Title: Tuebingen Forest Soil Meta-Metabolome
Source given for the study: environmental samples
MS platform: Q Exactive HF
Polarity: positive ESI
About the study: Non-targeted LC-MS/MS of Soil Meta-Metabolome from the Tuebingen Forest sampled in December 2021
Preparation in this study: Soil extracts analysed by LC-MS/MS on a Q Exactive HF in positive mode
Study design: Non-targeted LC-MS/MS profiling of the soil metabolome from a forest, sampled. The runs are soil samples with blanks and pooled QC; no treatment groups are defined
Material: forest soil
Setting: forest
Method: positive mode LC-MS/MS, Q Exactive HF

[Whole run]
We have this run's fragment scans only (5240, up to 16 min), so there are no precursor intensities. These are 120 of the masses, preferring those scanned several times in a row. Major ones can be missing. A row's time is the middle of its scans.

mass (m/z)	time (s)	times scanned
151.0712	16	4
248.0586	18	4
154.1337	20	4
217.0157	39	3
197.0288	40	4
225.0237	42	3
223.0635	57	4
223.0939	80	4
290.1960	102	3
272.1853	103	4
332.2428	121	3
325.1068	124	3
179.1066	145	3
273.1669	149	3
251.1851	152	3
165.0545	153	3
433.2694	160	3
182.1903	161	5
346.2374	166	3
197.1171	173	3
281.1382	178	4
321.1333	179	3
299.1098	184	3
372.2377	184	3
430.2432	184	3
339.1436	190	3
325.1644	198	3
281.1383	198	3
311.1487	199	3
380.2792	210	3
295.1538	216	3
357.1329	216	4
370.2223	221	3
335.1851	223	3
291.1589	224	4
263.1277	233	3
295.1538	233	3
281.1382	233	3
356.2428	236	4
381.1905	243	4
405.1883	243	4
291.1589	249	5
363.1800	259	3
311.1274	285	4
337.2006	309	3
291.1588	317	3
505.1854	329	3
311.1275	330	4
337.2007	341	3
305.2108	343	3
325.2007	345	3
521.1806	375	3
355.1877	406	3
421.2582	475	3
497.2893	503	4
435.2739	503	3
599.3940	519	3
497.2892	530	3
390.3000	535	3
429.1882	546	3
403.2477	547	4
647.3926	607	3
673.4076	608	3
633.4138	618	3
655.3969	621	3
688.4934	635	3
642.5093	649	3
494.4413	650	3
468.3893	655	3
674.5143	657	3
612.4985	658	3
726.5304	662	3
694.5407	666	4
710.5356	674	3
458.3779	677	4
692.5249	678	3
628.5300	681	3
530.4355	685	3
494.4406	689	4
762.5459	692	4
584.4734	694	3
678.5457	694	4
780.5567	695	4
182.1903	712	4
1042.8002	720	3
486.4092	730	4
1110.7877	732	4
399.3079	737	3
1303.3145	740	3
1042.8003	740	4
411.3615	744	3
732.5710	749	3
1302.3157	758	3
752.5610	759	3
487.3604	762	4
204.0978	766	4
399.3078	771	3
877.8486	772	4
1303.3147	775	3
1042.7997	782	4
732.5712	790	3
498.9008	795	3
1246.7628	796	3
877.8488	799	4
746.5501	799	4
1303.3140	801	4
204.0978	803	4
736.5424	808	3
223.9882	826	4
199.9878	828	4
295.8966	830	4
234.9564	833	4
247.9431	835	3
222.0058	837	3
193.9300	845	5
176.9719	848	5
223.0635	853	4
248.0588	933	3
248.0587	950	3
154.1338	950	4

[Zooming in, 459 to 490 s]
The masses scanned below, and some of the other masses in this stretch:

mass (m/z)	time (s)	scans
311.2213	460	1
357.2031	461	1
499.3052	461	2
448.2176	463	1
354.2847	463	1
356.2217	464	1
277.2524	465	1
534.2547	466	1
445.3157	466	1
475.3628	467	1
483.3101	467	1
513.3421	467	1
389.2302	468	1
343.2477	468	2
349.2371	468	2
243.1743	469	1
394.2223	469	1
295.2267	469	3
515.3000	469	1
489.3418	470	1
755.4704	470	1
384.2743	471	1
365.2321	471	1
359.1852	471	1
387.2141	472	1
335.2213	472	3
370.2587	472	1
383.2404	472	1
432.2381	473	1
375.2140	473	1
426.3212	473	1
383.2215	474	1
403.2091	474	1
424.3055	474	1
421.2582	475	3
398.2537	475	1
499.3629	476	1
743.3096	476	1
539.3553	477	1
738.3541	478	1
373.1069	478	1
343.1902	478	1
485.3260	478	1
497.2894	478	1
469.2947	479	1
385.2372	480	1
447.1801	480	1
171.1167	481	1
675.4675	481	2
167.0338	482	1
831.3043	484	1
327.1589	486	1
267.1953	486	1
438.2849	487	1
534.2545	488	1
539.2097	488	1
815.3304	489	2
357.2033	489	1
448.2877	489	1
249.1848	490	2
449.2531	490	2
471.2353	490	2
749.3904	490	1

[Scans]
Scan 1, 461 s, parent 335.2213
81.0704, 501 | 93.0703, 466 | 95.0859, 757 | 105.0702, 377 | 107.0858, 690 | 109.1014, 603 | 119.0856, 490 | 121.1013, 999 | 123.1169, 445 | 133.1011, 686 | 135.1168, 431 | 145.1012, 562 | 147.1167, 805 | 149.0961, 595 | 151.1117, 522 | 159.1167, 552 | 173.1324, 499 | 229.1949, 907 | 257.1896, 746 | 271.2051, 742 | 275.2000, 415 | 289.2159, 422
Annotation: Likely formula C20H30O4 ([M+H]+, ion C20H31O4+).
Fragment ions:
  81.0704 = C6H9+
  93.0703 = C7H9+
  95.0859 = C7H11+
  105.0702 = C8H9+
  107.0858 = C8H11+
  109.1014 = C8H13+
  119.0856 = C9H11+
  123.1169 = C9H15+
  151.1117 = C10H15O+
  229.1949 = C17H25+
  257.1896 = C18H25O+ (C2H6O3 lost)
  271.2051 = C19H27O+ (CH2O2 + H2O lost)
  275.2000 = C18H27O2+ (C2H4O2 lost)
  289.2159 = C19H29O2+ (CH2O2 lost)
Structure candidates for C20H30O4 [M+H]+, most likely first:
  CC1(C(=O)O)CCCC2(C)C3CCC4CC3(CCC12)CC4C(=O)O 0.08
  C=CC1(C)CC(O)C2(CCC3C(C)(C(=O)O)CCCC3(C)C2=O)C1 0.06
  Agathic acid, C=C1CCC2C(C)(C(=O)O)CCCC2(C)C1CCC(C)=CC(=O)O 0.04
  CC1(O)C(=O)C23CCC4C(C)(C(=O)O)CCCC4(C)C2CCC1C3 0.04
  other 0.78

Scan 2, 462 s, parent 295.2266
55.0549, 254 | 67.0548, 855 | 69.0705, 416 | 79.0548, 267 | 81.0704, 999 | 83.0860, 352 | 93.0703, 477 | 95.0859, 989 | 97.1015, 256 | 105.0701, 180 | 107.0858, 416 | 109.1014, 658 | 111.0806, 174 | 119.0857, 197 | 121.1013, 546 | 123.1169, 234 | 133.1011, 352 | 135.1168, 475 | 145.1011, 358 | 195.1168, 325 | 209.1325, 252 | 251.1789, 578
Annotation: Ion formula C18H31O3+; adduct and structure open.
Fragment ions:
  55.0549 = C4H7+
  67.0548 = C5H7+
  69.0705 = C5H9+
  79.0548 = C6H7+
  81.0704 = C6H9+
  83.0860 = C6H11+
  93.0703 = C7H9+
  95.0859 = C7H11+
  97.1015 = C7H13+
  105.0701 = C8H9+
  107.0858 = C8H11+
  109.1014 = C8H13+
  111.0806 = C7H11O+
  119.0857 = C9H11+
  123.1169 = C9H15+

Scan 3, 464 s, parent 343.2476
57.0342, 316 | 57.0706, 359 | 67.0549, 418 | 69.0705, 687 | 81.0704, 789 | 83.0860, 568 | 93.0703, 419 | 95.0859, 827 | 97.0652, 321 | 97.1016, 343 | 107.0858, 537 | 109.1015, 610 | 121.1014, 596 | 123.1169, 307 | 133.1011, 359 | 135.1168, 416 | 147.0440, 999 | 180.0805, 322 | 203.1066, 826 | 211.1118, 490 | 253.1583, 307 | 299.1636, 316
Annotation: Ion formula probably C19H35O5+.
Fragment ions:
  57.0342 = C3H5O+
  57.0706 = C4H9+
  67.0549 = C5H7+
  69.0705 = C5H9+
  81.0704 = C6H9+
  83.0860 = C6H11+
  93.0703 = C7H9+
  95.0859 = C7H11+
  97.0652 = C6H9O+
  97.1016 = C7H13+
  107.0858 = C8H11+
  109.1015 = C8H13+
  123.1169 = C9H15+
  147.0440 = C9H7O2+

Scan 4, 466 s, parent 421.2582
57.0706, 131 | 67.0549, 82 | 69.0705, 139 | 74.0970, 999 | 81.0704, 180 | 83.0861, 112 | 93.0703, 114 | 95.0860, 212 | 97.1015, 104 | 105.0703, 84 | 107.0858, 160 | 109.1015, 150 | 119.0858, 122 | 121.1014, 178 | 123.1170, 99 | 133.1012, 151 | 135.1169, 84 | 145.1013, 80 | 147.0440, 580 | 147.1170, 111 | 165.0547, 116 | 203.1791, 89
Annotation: Ion formula probably C24H37O6+. Another ion of the same compound would help confirm this.
Fragment ions:
  57.0706 = C4H9+
  67.0549 = C5H7+
  69.0705 = C5H9+
  81.0704 = C6H9+
  83.0861 = C6H11+
  93.0703 = C7H9+
  95.0860 = C7H11+
  97.1015 = C7H13+
  105.0703 = C8H9+
  107.0858 = C8H11+
  109.1015 = C8H13+
  119.0858 = C9H11+
  123.1170 = C9H15+
  147.0440 = C9H7O2+
  165.0547 = C9H9O3+
  203.1791 = C15H23+

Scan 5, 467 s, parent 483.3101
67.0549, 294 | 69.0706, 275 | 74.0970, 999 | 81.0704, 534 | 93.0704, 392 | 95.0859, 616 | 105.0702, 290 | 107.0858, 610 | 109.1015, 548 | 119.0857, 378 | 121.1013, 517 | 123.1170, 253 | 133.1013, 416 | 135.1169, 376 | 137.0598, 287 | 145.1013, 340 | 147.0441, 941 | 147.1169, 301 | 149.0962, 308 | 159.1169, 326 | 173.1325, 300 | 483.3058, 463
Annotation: Ion formula probably C30H43O5+. Another ion of the same compound would help confirm this.
Fragment ions:
  67.0549 = C5H7+
  69.0706 = C5H9+
  81.0704 = C6H9+
  93.0704 = C7H9+
  95.0859 = C7H11+
  105.0702 = C8H9+
  107.0858 = C8H11+
  109.1015 = C8H13+
  119.0857 = C9H11+
  123.1170 = C9H15+
  137.0598 = C8H9O2+
  147.0441 = C9H7O2+
  483.3058 = C30H43O5+ (precursor)

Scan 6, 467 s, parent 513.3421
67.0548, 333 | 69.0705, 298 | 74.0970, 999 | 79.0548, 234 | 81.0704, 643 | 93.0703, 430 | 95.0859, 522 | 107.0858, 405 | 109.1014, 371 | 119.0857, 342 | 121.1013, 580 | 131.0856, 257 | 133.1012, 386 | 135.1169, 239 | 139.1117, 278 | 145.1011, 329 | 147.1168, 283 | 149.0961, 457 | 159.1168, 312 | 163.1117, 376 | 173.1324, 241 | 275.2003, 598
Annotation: By mass alone: 163.1117 C11H15O+, 139.1117 C9H15O+, 119.0857 C9H11+, 109.1014 C8H13+, 107.0858 C8H11+, 95.0859 C7H11+, 93.0703 C7H9+, 81.0704 C6H9+, 79.0548 C6H7+.

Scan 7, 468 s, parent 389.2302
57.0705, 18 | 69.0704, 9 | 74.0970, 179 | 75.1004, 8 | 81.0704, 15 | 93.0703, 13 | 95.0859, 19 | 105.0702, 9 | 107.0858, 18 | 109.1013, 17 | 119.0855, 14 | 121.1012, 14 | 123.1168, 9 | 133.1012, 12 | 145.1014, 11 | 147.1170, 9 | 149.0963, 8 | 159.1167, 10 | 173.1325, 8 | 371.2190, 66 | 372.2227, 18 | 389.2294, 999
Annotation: Ion formula probably C21H34NaO5+. Another ion of the same compound would help confirm this.

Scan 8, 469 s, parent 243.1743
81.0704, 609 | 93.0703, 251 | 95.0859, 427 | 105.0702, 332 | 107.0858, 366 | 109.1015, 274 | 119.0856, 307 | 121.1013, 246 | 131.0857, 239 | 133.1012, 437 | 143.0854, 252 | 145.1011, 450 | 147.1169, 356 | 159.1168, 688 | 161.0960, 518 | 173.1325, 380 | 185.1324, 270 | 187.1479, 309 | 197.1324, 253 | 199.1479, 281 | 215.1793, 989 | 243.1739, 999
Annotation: Ion formula C17H23O+; adduct and structure open.
Fragment ions:
  81.0704 = C6H9+
  93.0703 = C7H9+
  95.0859 = C7H11+
  105.0702 = C8H9+
  107.0858 = C8H11+
  109.1015 = C8H13+
  119.0856 = C9H11+
  143.0854 = C11H11+
  161.0960 = C11H13O+ (C6H10 lost)
  185.1324 = C14H17+ (C3H6O lost)
  187.1479 = C14H19+ (C3H4O lost)
  197.1324 = C15H17+ (C2H6O lost)
  199.1479 = C15H19+ (C2H4O lost)
  215.1793 = C16H23+ (CO lost)
  243.1739 = C17H23O+ (precursor)

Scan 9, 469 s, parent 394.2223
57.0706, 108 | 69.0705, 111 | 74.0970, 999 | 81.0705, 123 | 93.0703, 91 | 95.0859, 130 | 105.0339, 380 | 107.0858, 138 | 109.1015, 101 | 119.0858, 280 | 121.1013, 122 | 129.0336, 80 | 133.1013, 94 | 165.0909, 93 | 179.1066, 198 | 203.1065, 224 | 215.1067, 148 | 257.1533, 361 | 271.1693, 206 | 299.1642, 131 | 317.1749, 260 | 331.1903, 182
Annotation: Ion formula probably C21H32NO6+.
Fragment ions:
  57.0706 = C4H9+
  69.0705 = C5H9+
  81.0705 = C6H9+
  93.0703 = C7H9+
  95.0859 = C7H11+
  105.0339 = C7H5O+
  107.0858 = C8H11+
  109.1015 = C8H13+
  119.0858 = C9H11+
  129.0336 = C9H5O+
  165.0909 = C10H13O2+
  179.1066 = C11H15O2+
  203.1065 = C13H15O2+
  215.1067 = C14H15O2+
  257.1533 = C17H21O2+
  271.1693 = C18H23O2+
  299.1642 = C19H23O3+
  317.1749 = C19H25O4+ (C2H7NO2 lost)
  331.1903 = C20H27O4+ (CH5NO2 lost)

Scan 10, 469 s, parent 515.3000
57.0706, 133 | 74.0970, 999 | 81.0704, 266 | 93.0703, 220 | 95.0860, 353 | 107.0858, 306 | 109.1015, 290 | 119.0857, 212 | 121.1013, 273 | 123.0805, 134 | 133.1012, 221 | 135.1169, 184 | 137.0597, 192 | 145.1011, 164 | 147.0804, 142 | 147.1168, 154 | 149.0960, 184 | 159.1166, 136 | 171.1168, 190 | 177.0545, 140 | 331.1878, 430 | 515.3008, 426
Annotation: Ion formula probably C30H43O7+.
Fragment ions:
  57.0706 = C4H9+
  81.0704 = C6H9+
  93.0703 = C7H9+
  95.0860 = C7H11+
  107.0858 = C8H11+
  109.1015 = C8H13+
  119.0857 = C9H11+
  123.0805 = C8H11O+
  137.0597 = C8H9O2+
  177.0545 = C10H9O3+
  515.3008 = C30H43O7+ (precursor)

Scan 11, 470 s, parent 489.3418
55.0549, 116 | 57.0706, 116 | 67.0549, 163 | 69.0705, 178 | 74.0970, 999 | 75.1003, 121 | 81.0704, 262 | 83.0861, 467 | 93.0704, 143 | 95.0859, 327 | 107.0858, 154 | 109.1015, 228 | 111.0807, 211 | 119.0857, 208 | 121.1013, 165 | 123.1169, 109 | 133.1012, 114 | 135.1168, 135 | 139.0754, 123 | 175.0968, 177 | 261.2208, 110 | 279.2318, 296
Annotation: By mass alone: 139.0754 C8H11O2+, 123.1169 C9H15+, 119.0857 C9H11+, 111.0807 C7H11O+, 109.1015 C8H13+, 107.0858 C8H11+, 95.0859 C7H11+, 93.0704 C7H9+, 83.0861 C6H11+.

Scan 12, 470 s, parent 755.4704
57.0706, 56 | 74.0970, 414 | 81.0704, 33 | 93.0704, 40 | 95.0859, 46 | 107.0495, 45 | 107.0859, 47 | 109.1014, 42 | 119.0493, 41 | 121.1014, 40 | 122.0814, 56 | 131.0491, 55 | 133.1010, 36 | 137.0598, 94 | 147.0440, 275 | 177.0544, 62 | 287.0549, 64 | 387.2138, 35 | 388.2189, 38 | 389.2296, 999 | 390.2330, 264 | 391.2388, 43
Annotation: By mass alone: 137.0598 C8H9O2+, 122.0814 C4H12NO3+.

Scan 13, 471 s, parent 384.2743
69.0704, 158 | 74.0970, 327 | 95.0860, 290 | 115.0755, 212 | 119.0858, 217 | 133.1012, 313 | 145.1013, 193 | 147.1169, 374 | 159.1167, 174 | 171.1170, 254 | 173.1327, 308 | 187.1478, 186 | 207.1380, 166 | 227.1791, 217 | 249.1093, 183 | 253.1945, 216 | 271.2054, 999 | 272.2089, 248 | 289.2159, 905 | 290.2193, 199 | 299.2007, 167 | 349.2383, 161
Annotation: Ion formula C21H38NO5+; adduct and structure open.
Fragment ions:
  69.0704 = C5H9+
  95.0860 = C7H11+
  115.0755 = C6H11O2+
  119.0858 = C9H11+
  187.1478 = C14H19+
  207.1380 = C13H19O2+
  253.1945 = C19H25+
  271.2054 = C19H27O+
  289.2159 = C19H29O2+
  299.2007 = C20H27O2+
  349.2383 = C21H33O4+ (H2O + NH3 lost)

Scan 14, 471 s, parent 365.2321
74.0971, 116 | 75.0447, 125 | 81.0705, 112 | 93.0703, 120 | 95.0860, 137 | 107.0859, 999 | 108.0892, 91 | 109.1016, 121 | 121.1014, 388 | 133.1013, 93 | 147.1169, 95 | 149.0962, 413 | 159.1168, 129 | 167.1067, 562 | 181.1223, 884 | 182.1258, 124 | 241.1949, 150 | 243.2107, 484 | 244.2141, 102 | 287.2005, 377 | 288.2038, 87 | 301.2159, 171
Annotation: Likely formula C21H32O5 ([M+H]+, ion C21H33O5+).
Fragment ions:
  75.0447 = C3H7O2+
  81.0705 = C6H9+
  93.0703 = C7H9+
  95.0860 = C7H11+
  107.0859 = C8H11+
  109.1016 = C8H13+
  167.1067 = C10H15O2+
  181.1223 = C11H17O2+
  241.1949 = C18H25+
  243.2107 = C18H27+
  287.2005 = C19H27O2+ (C2H6O3 lost)
  301.2159 = C20H29O2+ (CH2O2 + H2O lost)

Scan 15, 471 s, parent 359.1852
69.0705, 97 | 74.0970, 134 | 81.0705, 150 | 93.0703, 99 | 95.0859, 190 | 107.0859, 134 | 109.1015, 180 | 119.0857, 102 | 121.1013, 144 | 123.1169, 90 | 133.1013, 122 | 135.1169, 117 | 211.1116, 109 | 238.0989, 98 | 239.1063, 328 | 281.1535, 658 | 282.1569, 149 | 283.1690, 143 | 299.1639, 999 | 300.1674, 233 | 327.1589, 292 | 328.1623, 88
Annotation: Likely formula C21H26O5 ([M+H]+, ion C21H27O5+).
Fragment ions:
  69.0705 = C5H9+
  81.0705 = C6H9+
  93.0703 = C7H9+
  95.0859 = C7H11+
  107.0859 = C8H11+
  109.1015 = C8H13+
  119.0857 = C9H11+
  123.1169 = C9H15+
  211.1116 = C15H15O+
  239.1063 = C16H15O2+
  281.1535 = C19H21O2+ (C2H6O3 lost)
  283.1690 = C19H23O2+ (C2H4O3 lost)
  299.1639 = C19H23O3+ (C2H4O2 lost)
  327.1589 = C20H23O4+ (CH4O lost)

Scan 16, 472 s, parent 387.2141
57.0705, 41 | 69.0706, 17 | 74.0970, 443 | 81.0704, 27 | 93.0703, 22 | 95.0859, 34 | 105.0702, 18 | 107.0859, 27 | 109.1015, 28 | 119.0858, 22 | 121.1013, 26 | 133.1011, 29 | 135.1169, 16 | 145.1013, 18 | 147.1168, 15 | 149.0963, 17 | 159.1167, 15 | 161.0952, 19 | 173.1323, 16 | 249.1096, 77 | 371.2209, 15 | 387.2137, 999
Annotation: Comes out with scan 14, and together they fit one molecule, C21H32O5, as [M+H]+ there and [M+Na]+ here. The ion is then C21H32NaO5+.

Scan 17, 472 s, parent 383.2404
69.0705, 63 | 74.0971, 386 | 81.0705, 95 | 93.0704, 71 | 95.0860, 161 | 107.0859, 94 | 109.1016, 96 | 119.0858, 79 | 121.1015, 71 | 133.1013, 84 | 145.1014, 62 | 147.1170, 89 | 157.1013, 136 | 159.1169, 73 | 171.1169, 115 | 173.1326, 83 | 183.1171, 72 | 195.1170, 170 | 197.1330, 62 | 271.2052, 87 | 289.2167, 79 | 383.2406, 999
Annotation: Ion formula probably C19H36NaO6+. Another ion of the same compound would help confirm this.
Fragment ions:
  69.0705 = C5H9+
  81.0705 = C6H9+
  93.0704 = C7H9+
  95.0860 = C7H11+
  107.0859 = C8H11+
  109.1016 = C8H13+
  119.0858 = C9H11+
  183.1171 = C14H15+
  195.1170 = C15H15+
  197.1330 = C15H17+
  289.2167 = C19H29O2+
  383.2406 = C19H36NaO6+ (precursor)

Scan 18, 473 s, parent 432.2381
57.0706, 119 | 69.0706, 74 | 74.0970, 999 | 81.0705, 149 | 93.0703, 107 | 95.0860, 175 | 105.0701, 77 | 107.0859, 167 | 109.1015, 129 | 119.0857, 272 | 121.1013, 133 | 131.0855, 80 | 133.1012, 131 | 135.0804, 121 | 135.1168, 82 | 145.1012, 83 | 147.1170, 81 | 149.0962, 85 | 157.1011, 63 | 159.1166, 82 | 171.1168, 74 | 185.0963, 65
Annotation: Ion formula probably C24H34NO6+. Another ion of the same compound would help confirm this.
Fragment ions:
  57.0706 = C4H9+
  69.0706 = C5H9+
  81.0705 = C6H9+
  93.0703 = C7H9+
  95.0860 = C7H11+
  105.0701 = C8H9+
  107.0859 = C8H11+
  109.1015 = C8H13+
  119.0857 = C9H11+
  135.0804 = C9H11O+
  185.0963 = C13H13O+

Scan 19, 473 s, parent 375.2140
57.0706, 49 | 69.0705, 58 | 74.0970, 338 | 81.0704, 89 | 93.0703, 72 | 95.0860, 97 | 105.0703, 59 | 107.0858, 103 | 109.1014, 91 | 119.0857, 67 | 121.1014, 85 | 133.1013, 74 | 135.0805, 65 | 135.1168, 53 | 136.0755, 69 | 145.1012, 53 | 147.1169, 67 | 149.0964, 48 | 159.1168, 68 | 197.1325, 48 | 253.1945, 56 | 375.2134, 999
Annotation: Likely formula C20H32O5 ([M+Na]+, ion C20H32NaO5+).
Fragment ions:
  57.0706 = C4H9+
  69.0705 = C5H9+
  81.0704 = C6H9+
  93.0703 = C7H9+
  95.0860 = C7H11+
  105.0703 = C8H9+
  107.0858 = C8H11+
  109.1014 = C8H13+
  119.0857 = C9H11+
  135.0805 = C9H11O+
  197.1325 = C15H17+
  253.1945 = C19H25+
  375.2134 = C20H32NaO5+ (precursor)

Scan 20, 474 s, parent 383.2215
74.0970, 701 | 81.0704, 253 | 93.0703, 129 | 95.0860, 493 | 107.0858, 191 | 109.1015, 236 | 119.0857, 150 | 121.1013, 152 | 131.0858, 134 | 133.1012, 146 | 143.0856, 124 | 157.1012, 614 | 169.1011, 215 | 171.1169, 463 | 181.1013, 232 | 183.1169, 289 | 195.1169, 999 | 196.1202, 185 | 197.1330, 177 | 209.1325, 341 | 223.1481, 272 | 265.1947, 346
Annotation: Ion formula probably C24H31O4+.
Fragment ions:
  81.0704 = C6H9+
  93.0703 = C7H9+
  95.0860 = C7H11+
  107.0858 = C8H11+
  109.1015 = C8H13+
  119.0857 = C9H11+
  143.0856 = C11H11+
  169.1011 = C13H13+
  181.1013 = C14H13+
  183.1169 = C14H15+
  195.1169 = C15H15+
  197.1330 = C15H17+
  209.1325 = C16H17+
  223.1481 = C17H19+
  265.1947 = C20H25+

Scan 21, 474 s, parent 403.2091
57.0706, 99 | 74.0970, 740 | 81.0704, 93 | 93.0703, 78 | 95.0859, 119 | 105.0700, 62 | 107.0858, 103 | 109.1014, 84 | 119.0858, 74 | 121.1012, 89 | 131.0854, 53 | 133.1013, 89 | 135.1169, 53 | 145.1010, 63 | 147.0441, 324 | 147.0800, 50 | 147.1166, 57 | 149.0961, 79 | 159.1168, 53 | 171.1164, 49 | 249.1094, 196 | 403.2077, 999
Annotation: Likely formula C21H32O6 ([M+Na]+, ion C21H32NaO6+).
Fragment ions:
  57.0706 = C4H9+
  81.0704 = C6H9+
  93.0703 = C7H9+
  95.0859 = C7H11+
  105.0700 = C8H9+
  107.0858 = C8H11+
  109.1014 = C8H13+
  119.0858 = C9H11+
  147.0441 = C9H7O2+
  249.1094 = C12H18NaO4+
  403.2077 = C21H32NaO6+ (precursor)

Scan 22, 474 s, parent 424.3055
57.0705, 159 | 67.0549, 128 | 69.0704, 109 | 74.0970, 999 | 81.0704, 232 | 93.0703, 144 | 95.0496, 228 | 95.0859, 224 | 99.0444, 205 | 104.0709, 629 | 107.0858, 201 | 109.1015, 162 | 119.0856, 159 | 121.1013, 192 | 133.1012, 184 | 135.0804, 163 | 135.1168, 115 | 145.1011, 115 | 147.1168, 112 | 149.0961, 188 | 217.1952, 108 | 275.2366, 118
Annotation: Ion formula C24H42NO5+; adduct and structure open.
Fragment ions:
  57.0705 = C4H9+
  67.0549 = C5H7+
  69.0704 = C5H9+
  81.0704 = C6H9+
  93.0703 = C7H9+
  95.0496 = C6H7O+
  95.0859 = C7H11+
  99.0444 = C5H7O2+
  107.0858 = C8H11+
  109.1015 = C8H13+
  119.0856 = C9H11+
  135.0804 = C9H11O+
  217.1952 = C16H25+
  275.2366 = C19H31O+

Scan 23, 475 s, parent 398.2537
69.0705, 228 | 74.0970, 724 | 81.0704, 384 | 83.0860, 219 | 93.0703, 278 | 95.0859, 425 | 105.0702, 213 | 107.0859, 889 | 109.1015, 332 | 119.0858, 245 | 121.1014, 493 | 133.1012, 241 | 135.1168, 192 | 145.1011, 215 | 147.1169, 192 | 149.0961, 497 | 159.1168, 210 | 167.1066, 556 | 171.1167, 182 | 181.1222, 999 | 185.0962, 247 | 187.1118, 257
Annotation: Elutes with scan 21, and together they fit one molecule, C21H32O6, as [M+Na]+ there and [M+NH4]+ here. So this ion is probably C21H36NO6+.
Fragment ions:
  69.0705 = C5H9+
  81.0704 = C6H9+
  83.0860 = C6H11+
  93.0703 = C7H9+
  95.0859 = C7H11+
  105.0702 = C8H9+
  107.0859 = C8H11+
  109.1015 = C8H13+
  119.0858 = C9H11+
  167.1066 = C10H15O2+
  181.1222 = C11H17O2+
  185.0962 = C13H13O+
  187.1118 = C13H15O+

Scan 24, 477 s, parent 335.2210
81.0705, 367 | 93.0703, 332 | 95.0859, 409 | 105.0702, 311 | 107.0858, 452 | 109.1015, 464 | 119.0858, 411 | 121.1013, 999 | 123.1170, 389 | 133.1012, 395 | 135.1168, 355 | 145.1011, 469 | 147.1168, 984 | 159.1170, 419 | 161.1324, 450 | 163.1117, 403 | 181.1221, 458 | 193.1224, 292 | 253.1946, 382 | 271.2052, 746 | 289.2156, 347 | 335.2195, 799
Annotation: C20H30O4, [M+H]+: C=CC1(C)CC(O)C2(CCC3C(C)(C(=O)O)CCCC3(C)C2=O)C1 or an isomer (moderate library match).
Fragment ions:
  105.0702 = C8H9+
  107.0858 = C8H11+
  109.1015 = C8H13+
  119.0858 = C9H11+
  123.1170 = C9H15+
  161.1324 = C12H17+
  163.1117 = C11H15O+
  193.1224 = C12H17O2+
  253.1946 = C19H25+
  271.2052 = C19H27O+ (CH2O2 + H2O lost)
  289.2156 = C19H29O2+ (CH2O2 lost)
  335.2195 = C20H31O4+ (precursor)

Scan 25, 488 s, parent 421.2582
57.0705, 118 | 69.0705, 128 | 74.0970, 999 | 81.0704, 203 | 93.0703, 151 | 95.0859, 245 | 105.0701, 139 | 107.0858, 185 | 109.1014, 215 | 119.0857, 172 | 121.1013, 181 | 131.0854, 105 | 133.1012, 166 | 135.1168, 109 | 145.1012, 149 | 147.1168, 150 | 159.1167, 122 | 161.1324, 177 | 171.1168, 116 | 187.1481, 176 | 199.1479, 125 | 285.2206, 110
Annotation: Ion formula probably C24H37O6+. Another ion of the same compound would help confirm this.
Fragment ions:
  57.0705 = C4H9+
  69.0705 = C5H9+
  81.0704 = C6H9+
  93.0703 = C7H9+
  95.0859 = C7H11+
  105.0701 = C8H9+
  107.0858 = C8H11+
  109.1014 = C8H13+
  119.0857 = C9H11+
  161.1324 = C12H17+
  187.1481 = C14H19+
  199.1479 = C15H19+

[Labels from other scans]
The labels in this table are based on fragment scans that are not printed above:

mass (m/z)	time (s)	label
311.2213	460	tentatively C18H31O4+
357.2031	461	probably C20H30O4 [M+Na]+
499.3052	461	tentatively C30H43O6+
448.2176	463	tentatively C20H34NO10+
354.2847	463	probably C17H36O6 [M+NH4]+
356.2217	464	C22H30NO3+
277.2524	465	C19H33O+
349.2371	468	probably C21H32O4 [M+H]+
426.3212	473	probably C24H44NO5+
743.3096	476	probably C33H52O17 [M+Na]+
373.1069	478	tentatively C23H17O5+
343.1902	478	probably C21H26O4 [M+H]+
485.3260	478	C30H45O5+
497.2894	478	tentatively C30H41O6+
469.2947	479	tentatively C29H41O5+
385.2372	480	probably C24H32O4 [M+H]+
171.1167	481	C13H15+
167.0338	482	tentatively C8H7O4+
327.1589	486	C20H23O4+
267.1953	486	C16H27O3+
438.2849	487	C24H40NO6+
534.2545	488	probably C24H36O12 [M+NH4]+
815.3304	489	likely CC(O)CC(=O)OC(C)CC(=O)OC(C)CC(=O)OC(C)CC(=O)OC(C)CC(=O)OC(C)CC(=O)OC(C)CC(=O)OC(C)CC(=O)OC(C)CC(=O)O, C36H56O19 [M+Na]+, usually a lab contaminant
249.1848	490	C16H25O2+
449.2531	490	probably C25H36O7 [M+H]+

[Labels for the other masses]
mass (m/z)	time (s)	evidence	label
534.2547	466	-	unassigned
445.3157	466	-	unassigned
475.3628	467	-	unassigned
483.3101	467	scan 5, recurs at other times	tentatively C30H43O5+ (perhaps background, or a peak's tail)
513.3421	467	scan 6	unassigned
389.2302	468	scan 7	tentatively C21H34NaO5+
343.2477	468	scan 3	tentatively C19H35O5+
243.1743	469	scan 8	C17H23O+
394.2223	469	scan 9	tentatively C21H32NO6+
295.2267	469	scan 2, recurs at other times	C18H31O3+ (perhaps background, or a peak's tail)
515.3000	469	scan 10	tentatively C30H43O7+
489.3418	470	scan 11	unassigned
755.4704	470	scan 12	unassigned
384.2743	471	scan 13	C21H38NO5+
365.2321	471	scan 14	probably C21H32O5 [M+H]+
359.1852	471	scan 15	probably C21H26O5 [M+H]+
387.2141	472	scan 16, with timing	probably [M+Na]+ of the molecule that gives 365.2321 (C21H32O5)
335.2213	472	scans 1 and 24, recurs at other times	tentatively C=CC1(C)CC(O)C2(CCC3C(C)(C(=O)O)CCCC3(C)C2=O)C1 or an isomer, C20H30O4 [M+H]+ (perhaps background, or a peak's tail)
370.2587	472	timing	probably [M+NH4]+ of the molecule that gives 375.2140 (C20H32O5)
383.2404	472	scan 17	tentatively C19H36NaO6+
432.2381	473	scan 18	tentatively C24H34NO6+
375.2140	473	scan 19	probably C20H32O5 [M+Na]+
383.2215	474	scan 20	tentatively C24H31O4+
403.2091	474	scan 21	probably C21H32O6 [M+Na]+
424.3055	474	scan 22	C24H42NO5+
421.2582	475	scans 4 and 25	tentatively C24H37O6+
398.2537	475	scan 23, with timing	probably [M+NH4]+ of the molecule that gives 403.2091 (C21H32O6)
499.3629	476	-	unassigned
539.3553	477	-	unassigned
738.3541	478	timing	probably [M+NH4]+ of the molecule that gives 743.3096 (C33H52O17)
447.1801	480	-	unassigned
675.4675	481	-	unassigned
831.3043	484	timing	probably [M+K]+ of the molecule that gives 815.3304 (C36H56O19), usually a lab contaminant
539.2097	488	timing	probably [M+Na]+ of the molecule that gives 534.2545 (C24H36O12)
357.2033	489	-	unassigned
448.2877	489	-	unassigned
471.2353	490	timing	probably [M+Na]+ of the molecule that gives 449.2531 (C25H36O7)
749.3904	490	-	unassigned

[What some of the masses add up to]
- At 471 s, 2 masses probably come from one molecule, C21H32O5: 365.2321 [M+H]+ and 387.2141 [M+Na]+.
- At 473 s, 2 masses probably come from one molecule, C20H32O5: 375.2140 [M+Na]+ and 370.2587 [M+NH4]+.
- At 474 s, 2 masses probably come from one molecule, C21H32O6: 403.2091 [M+Na]+ and 398.2537 [M+NH4]+.
- At 476 s, 2 masses probably come from one molecule, C33H52O17: 743.3096 [M+Na]+ and 738.3541 [M+NH4]+.
- At 488 s, 2 masses probably come from one molecule, C24H36O12: 534.2545 [M+NH4]+ and 539.2097 [M+Na]+.
- At 489 s, 2 masses probably come from one molecule, likely CC(O)CC(=O)OC(C)CC(=O)OC(C)CC(=O)OC(C)CC(=O)OC(C)CC(=O)OC(C)CC(=O)OC(C)CC(=O)OC(C)CC(=O)OC(C)CC(=O)O (C36H56O19), usually a lab contaminant: 815.3304 [M+Na]+ and 831.3043 [M+K]+.
- At 490 s, 2 masses probably come from one molecule, C25H36O7: 449.2531 [M+H]+ and 471.2353 [M+Na]+.